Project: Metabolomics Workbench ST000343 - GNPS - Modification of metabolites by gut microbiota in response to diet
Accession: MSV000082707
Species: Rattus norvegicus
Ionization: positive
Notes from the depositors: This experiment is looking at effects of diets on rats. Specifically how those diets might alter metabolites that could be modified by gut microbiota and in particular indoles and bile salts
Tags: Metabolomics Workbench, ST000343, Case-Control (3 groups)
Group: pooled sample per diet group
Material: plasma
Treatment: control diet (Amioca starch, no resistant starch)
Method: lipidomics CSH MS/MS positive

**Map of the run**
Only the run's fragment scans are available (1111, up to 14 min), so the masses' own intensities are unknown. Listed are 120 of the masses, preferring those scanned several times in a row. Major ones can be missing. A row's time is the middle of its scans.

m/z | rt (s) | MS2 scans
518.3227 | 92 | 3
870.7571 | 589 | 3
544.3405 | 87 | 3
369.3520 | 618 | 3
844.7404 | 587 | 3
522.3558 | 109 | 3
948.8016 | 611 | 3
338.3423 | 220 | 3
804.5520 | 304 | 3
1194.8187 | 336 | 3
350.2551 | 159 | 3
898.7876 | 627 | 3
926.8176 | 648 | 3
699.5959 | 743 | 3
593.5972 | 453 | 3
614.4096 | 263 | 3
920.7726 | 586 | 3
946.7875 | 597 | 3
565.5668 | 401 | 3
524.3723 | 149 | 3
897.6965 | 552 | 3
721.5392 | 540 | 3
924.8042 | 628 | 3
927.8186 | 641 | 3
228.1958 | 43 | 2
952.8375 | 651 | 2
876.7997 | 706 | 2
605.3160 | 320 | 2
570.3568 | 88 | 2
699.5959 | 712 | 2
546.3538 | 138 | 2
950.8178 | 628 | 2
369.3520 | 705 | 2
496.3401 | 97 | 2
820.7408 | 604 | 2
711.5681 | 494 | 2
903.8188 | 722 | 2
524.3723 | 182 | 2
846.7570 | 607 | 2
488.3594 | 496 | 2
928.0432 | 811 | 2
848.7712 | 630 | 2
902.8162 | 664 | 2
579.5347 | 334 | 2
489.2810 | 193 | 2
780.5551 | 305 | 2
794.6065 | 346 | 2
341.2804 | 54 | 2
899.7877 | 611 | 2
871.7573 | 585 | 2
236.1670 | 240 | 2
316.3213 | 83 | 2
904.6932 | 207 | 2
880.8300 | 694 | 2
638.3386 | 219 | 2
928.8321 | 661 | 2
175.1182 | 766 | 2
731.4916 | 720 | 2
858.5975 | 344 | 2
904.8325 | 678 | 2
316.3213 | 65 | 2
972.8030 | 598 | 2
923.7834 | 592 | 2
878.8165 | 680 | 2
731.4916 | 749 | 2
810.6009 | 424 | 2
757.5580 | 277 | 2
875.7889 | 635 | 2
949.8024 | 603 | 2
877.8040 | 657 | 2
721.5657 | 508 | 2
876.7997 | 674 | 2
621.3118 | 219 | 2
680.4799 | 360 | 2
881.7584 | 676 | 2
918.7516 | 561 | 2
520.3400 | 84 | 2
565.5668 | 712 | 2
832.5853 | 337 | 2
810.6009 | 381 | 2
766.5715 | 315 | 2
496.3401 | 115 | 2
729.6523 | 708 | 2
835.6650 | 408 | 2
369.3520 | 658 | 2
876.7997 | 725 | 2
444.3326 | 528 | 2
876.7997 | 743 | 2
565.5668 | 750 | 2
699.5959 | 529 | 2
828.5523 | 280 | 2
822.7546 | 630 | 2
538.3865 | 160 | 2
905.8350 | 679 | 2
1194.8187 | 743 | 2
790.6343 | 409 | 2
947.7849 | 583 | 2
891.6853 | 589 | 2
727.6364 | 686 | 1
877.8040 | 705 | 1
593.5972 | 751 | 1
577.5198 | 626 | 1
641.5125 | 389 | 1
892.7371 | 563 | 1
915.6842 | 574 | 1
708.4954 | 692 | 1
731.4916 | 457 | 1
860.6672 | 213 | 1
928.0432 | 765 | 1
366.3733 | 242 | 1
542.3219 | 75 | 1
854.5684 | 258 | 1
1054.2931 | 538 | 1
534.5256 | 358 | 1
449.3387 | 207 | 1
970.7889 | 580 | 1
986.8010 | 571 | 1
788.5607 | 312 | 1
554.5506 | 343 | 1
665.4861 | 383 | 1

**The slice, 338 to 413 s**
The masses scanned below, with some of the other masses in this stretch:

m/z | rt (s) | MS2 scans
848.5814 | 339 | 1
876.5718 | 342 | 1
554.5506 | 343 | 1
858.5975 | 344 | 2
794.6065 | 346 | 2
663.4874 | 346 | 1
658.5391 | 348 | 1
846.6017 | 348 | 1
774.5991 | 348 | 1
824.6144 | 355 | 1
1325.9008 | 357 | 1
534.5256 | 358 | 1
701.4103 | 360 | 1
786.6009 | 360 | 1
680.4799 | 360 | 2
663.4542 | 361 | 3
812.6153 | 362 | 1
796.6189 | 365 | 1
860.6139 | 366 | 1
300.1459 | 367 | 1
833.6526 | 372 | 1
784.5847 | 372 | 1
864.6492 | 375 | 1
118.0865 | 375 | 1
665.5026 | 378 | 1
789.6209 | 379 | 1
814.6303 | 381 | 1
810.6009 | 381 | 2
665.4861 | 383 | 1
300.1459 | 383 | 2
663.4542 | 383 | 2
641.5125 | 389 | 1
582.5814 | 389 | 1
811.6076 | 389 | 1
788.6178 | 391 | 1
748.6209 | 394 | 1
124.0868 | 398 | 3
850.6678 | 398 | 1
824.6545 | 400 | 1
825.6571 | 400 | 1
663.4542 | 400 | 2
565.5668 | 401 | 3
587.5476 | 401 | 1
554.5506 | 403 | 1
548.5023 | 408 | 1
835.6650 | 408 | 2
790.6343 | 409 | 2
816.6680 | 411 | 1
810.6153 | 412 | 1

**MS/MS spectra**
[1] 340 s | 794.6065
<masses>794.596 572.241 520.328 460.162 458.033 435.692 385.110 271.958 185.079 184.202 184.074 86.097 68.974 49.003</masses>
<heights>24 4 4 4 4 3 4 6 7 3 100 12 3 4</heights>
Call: Level 3: PC O-38:5 | C46H84NO7P | [M+H]+.

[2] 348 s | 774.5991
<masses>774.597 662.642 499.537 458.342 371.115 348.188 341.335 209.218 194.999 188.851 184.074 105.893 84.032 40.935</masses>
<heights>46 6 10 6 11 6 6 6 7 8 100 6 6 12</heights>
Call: Fragments are those of a phosphatidylcholine. Mass fits PC 35:1, C43H84NO8P, as [M+H]+.

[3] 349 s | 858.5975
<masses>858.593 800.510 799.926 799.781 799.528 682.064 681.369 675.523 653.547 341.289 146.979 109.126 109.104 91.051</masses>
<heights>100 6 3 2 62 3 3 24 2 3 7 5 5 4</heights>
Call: Ion formula probably C48H86NNaO8P+.

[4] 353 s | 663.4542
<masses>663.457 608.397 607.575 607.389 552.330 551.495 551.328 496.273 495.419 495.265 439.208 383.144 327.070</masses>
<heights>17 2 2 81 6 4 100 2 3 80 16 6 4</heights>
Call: Neutral formula C42H63O4P ([M+H]+); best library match Tris(2,4-di-tert-butylphenyl)phosphate, SMILES CC(C)(C)c1ccc(OP(=O)(Oc2ccc(C(C)(C)C)cc2C(C)(C)C)Oc2ccc(C(C)(C)C)cc2C(C)(C)C)c(C(C)(C)C)c1.

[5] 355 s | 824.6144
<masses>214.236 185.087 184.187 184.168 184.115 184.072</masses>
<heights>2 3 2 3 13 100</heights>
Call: Precursor ion composition C47H87NO8P+; no structure assigned.

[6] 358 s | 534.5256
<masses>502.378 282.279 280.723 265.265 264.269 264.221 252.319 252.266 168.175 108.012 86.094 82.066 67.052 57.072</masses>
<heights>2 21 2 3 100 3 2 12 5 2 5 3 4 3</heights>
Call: [M+H-H2O]+ of Cer 18:1;O2/17:0, C35H69NO3 (rule-based lipid annotation).

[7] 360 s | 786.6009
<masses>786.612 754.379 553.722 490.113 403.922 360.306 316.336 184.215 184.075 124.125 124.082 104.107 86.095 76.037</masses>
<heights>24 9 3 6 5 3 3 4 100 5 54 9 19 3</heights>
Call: The ion is C44H85NO8P+.

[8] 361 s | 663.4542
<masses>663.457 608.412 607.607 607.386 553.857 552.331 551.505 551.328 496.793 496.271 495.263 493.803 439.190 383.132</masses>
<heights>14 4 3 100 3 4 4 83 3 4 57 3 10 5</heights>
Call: The ion is C42H64O4P+. A better scan would help confirm this.

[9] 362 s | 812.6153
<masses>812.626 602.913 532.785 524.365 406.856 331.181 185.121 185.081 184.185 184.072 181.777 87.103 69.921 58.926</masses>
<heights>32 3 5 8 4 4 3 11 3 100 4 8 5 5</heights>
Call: Lipid: PC 38:3 (C46H86NO8P, [M+H]+).

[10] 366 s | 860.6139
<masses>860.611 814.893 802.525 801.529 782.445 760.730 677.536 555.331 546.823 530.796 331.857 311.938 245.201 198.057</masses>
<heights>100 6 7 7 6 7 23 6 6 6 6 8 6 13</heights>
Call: A weak lead: PC 40:4, C48H88NO8P, [M+Na]+.

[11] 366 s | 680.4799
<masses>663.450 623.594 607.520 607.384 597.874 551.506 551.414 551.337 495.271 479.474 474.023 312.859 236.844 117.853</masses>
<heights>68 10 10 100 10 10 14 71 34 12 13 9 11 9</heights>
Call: Neutral losses: NH3 to 663.450. Ion formula probably C42H67NO4P+. A better scan would help confirm this.

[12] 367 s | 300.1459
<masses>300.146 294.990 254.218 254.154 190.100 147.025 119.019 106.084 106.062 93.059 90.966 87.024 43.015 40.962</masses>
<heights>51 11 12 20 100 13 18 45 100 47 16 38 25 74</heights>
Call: No confident match or formula.

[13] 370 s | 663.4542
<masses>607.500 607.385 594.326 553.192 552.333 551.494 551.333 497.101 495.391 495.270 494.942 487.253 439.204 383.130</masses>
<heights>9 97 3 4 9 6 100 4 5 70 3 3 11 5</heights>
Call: The ion is C42H64O4P+. A better scan would help confirm this.

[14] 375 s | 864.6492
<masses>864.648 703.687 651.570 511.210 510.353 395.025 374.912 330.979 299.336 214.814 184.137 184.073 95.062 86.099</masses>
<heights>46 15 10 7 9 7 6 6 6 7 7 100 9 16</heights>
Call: Lipid: PC 42:5 (C50H90NO8P, [M+H]+).

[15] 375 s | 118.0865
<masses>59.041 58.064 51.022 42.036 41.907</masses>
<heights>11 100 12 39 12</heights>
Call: The ion is C5H12NO2+.

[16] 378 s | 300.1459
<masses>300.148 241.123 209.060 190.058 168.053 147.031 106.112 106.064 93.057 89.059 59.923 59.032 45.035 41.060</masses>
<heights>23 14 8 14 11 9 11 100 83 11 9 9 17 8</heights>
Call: Small ions: 106.064 C7H8N+, 89.059 C4H9O2+.

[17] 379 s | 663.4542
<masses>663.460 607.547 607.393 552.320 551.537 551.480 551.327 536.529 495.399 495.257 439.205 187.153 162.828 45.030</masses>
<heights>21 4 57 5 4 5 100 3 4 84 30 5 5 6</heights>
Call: The ion is C42H64O4P+. A better scan would help confirm this.

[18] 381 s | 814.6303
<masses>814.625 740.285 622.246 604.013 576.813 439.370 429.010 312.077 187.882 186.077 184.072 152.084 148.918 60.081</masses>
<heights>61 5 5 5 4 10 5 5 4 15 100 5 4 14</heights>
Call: Fragments are those of a phosphatidylcholine. Mass fits PC 38:2, C46H88NO8P, as [M+H]+.

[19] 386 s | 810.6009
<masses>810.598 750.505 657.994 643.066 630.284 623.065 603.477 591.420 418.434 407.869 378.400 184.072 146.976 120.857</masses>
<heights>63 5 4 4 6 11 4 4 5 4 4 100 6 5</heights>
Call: [M+H]+ of PC 38:4, C46H84NO8P (rule-based lipid annotation).

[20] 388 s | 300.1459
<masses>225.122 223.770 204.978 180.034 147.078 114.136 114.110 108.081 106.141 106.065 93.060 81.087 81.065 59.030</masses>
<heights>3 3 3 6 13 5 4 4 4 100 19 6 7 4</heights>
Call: Small ions: 106.065 C7H8N+.

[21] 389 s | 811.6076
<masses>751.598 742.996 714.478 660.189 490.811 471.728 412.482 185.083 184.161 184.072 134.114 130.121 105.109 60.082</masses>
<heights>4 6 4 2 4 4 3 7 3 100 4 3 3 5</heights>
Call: A weak lead: PC 38:4, C46H84NO8P, [M+H]+. What was isolated is the M+1 isotope of that ion.

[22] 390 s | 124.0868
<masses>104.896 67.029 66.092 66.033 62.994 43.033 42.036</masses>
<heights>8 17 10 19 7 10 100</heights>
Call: The ion is C6H10N3+. A better scan would help confirm this. Some main peaks are unassigned, so the spectrum may be mixed.

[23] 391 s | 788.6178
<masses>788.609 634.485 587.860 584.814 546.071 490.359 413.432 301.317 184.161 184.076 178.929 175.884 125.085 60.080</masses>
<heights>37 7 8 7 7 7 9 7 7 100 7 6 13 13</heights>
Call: Likely the lipid PC 36:1 (C44H86NO8P, [M+H]+).

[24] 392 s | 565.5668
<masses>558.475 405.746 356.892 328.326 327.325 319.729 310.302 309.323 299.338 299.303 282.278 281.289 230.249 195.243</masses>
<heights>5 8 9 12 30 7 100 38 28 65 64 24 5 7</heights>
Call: Ion formula probably C36H73N2O2+. Some main peaks are unassigned, so the spectrum may be mixed.

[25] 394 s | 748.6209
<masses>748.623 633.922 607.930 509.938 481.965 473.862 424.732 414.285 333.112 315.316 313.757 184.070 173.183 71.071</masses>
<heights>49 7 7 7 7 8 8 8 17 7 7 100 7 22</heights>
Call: Ion formula probably C42H87NO7P+.

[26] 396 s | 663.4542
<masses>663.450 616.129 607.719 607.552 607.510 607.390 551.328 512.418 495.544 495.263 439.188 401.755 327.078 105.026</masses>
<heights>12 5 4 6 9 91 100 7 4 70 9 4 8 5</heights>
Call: C42H63O4P, seen as [M+H]+; assigned to Tris(2,4-di-tert-butylphenyl)phosphate, CC(C)(C)c1ccc(OP(=O)(Oc2ccc(C(C)(C)C)cc2C(C)(C)C)Oc2ccc(C(C)(C)C)cc2C(C)(C)C)c(C(C)(C)C)c1. Likely class: Organic phosphoric acids and derivatives.
Chance of each structure for C42H63O4P [M+H]+:
  Tris(2,4-di-tert-butylphenyl)phosphate, CC(C)(C)c1ccc(OP(=O)(Oc2ccc(C(C)(C)C)cc2C(C)(C)C)Oc2ccc(C(C)(C)C)cc2C(C)(C)C)c(C(C)(C)C)c1: 0.90
  none of these: 0.10

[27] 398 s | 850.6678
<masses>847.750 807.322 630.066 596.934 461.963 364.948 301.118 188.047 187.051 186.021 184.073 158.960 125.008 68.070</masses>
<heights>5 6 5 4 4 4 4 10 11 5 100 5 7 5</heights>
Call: [M+H]+ of PC O-42:5, C50H92NO7P (rule-based lipid annotation). Only the total of carbons and double bonds is known.

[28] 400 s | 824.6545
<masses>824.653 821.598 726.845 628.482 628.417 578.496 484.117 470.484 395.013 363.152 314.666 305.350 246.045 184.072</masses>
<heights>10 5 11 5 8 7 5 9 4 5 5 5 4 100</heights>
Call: ether phosphatidylcholine; PC O-40:4; C48H90NO7P; [M+H]+.

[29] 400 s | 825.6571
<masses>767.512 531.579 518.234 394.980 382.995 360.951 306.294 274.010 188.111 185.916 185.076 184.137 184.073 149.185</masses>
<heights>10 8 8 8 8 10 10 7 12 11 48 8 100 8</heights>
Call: A weak lead: PC O-40:4, C48H90NO7P, [M+H]+. What was isolated is the M+1 isotope of that ion.

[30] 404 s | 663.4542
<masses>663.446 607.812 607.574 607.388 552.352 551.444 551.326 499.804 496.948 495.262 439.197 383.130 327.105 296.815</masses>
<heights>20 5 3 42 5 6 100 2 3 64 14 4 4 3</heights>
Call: Neutral losses: C4H8 to 607.388. [M+H]+ of C42H63O4P, probably Tris(2,4-di-tert-butylphenyl)phosphate, CC(C)(C)c1ccc(OP(=O)(Oc2ccc(C(C)(C)C)cc2C(C)(C)C)Oc2ccc(C(C)(C)C)cc2C(C)(C)C)c(C(C)(C)C)c1. A better scan would help confirm this.
Chance of each structure for C42H63O4P [M+H]+:
  Tris(2,4-di-tert-butylphenyl)phosphate, CC(C)(C)c1ccc(OP(=O)(Oc2ccc(C(C)(C)C)cc2C(C)(C)C)Oc2ccc(C(C)(C)C)cc2C(C)(C)C)c(C(C)(C)C)c1: 0.87
  none of these: 0.13

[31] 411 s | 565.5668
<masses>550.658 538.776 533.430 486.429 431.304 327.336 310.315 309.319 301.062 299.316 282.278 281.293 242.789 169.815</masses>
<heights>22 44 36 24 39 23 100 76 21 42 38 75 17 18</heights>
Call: Ion formula probably C36H73N2O2+. Some main peaks are unassigned, so the spectrum may be mixed.

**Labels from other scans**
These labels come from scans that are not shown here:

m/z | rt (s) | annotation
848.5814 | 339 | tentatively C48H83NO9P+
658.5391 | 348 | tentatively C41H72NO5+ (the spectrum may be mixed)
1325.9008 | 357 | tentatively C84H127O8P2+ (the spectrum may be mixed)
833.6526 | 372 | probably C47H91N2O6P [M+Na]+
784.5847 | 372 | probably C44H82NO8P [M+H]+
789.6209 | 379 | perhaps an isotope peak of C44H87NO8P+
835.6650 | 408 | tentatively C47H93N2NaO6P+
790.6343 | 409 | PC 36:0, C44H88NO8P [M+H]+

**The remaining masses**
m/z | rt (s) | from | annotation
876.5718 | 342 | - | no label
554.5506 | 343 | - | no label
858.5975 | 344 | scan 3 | tentatively C48H86NNaO8P+
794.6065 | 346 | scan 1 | PC O-38:5, C46H84NO7P [M+H]+
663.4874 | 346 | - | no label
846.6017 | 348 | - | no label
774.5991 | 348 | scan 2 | PC 35:1, C43H84NO8P [M+H]+
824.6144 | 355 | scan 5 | C47H87NO8P+
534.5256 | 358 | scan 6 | Cer 18:1;O2/17:0, C35H69NO3 [M+H-H2O]+
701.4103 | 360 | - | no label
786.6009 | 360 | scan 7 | C44H85NO8P+
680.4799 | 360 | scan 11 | tentatively C42H67NO4P+
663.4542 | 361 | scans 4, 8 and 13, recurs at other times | putatively Tris(2,4-di-tert-butylphenyl)phosphate, C42H63O4P [M+H]+, usually a lab contaminant (perhaps background, or a peak's tail)
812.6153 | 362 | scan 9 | PC 38:3, C46H86NO8P [M+H]+
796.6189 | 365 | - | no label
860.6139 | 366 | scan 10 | tentatively PC 40:4, C48H88NO8P [M+Na]+
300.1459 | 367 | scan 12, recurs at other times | no label (perhaps background, or a peak's tail)
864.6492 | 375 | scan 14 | PC 42:5, C50H90NO8P [M+H]+
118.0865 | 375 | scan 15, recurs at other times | C5H12NO2+ (perhaps background, or a peak's tail)
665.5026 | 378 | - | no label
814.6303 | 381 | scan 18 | PC 38:2, C46H88NO8P [M+H]+
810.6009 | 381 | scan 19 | PC 38:4, C46H84NO8P [M+H]+
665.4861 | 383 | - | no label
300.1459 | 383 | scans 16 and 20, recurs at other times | no label (perhaps background, or a peak's tail)
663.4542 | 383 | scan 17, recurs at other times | probably C42H64O4P+ (perhaps background, or a peak's tail)
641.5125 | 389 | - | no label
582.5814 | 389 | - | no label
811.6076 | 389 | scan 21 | perhaps an isotope peak of C46H85NO8P+
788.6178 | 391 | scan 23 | likely PC 36:1, C44H86NO8P [M+H]+
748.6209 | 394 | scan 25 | tentatively C42H87NO7P+
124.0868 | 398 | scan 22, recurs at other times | probably C6H10N3+ (the spectrum may be mixed) (perhaps background, or a peak's tail)
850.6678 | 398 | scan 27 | PC O-42:5, C50H92NO7P [M+H]+
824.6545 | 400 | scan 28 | PC O-40:4, C48H90NO7P [M+H]+
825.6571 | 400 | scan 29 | perhaps an isotope peak of C48H91NO7P+
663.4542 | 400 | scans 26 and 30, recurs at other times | Tris(2,4-di-tert-butylphenyl)phosphate, C42H63O4P [M+H]+, usually a lab contaminant (perhaps background, or a peak's tail)
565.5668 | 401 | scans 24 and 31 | tentatively C36H73N2O2+ (the spectrum may be mixed)
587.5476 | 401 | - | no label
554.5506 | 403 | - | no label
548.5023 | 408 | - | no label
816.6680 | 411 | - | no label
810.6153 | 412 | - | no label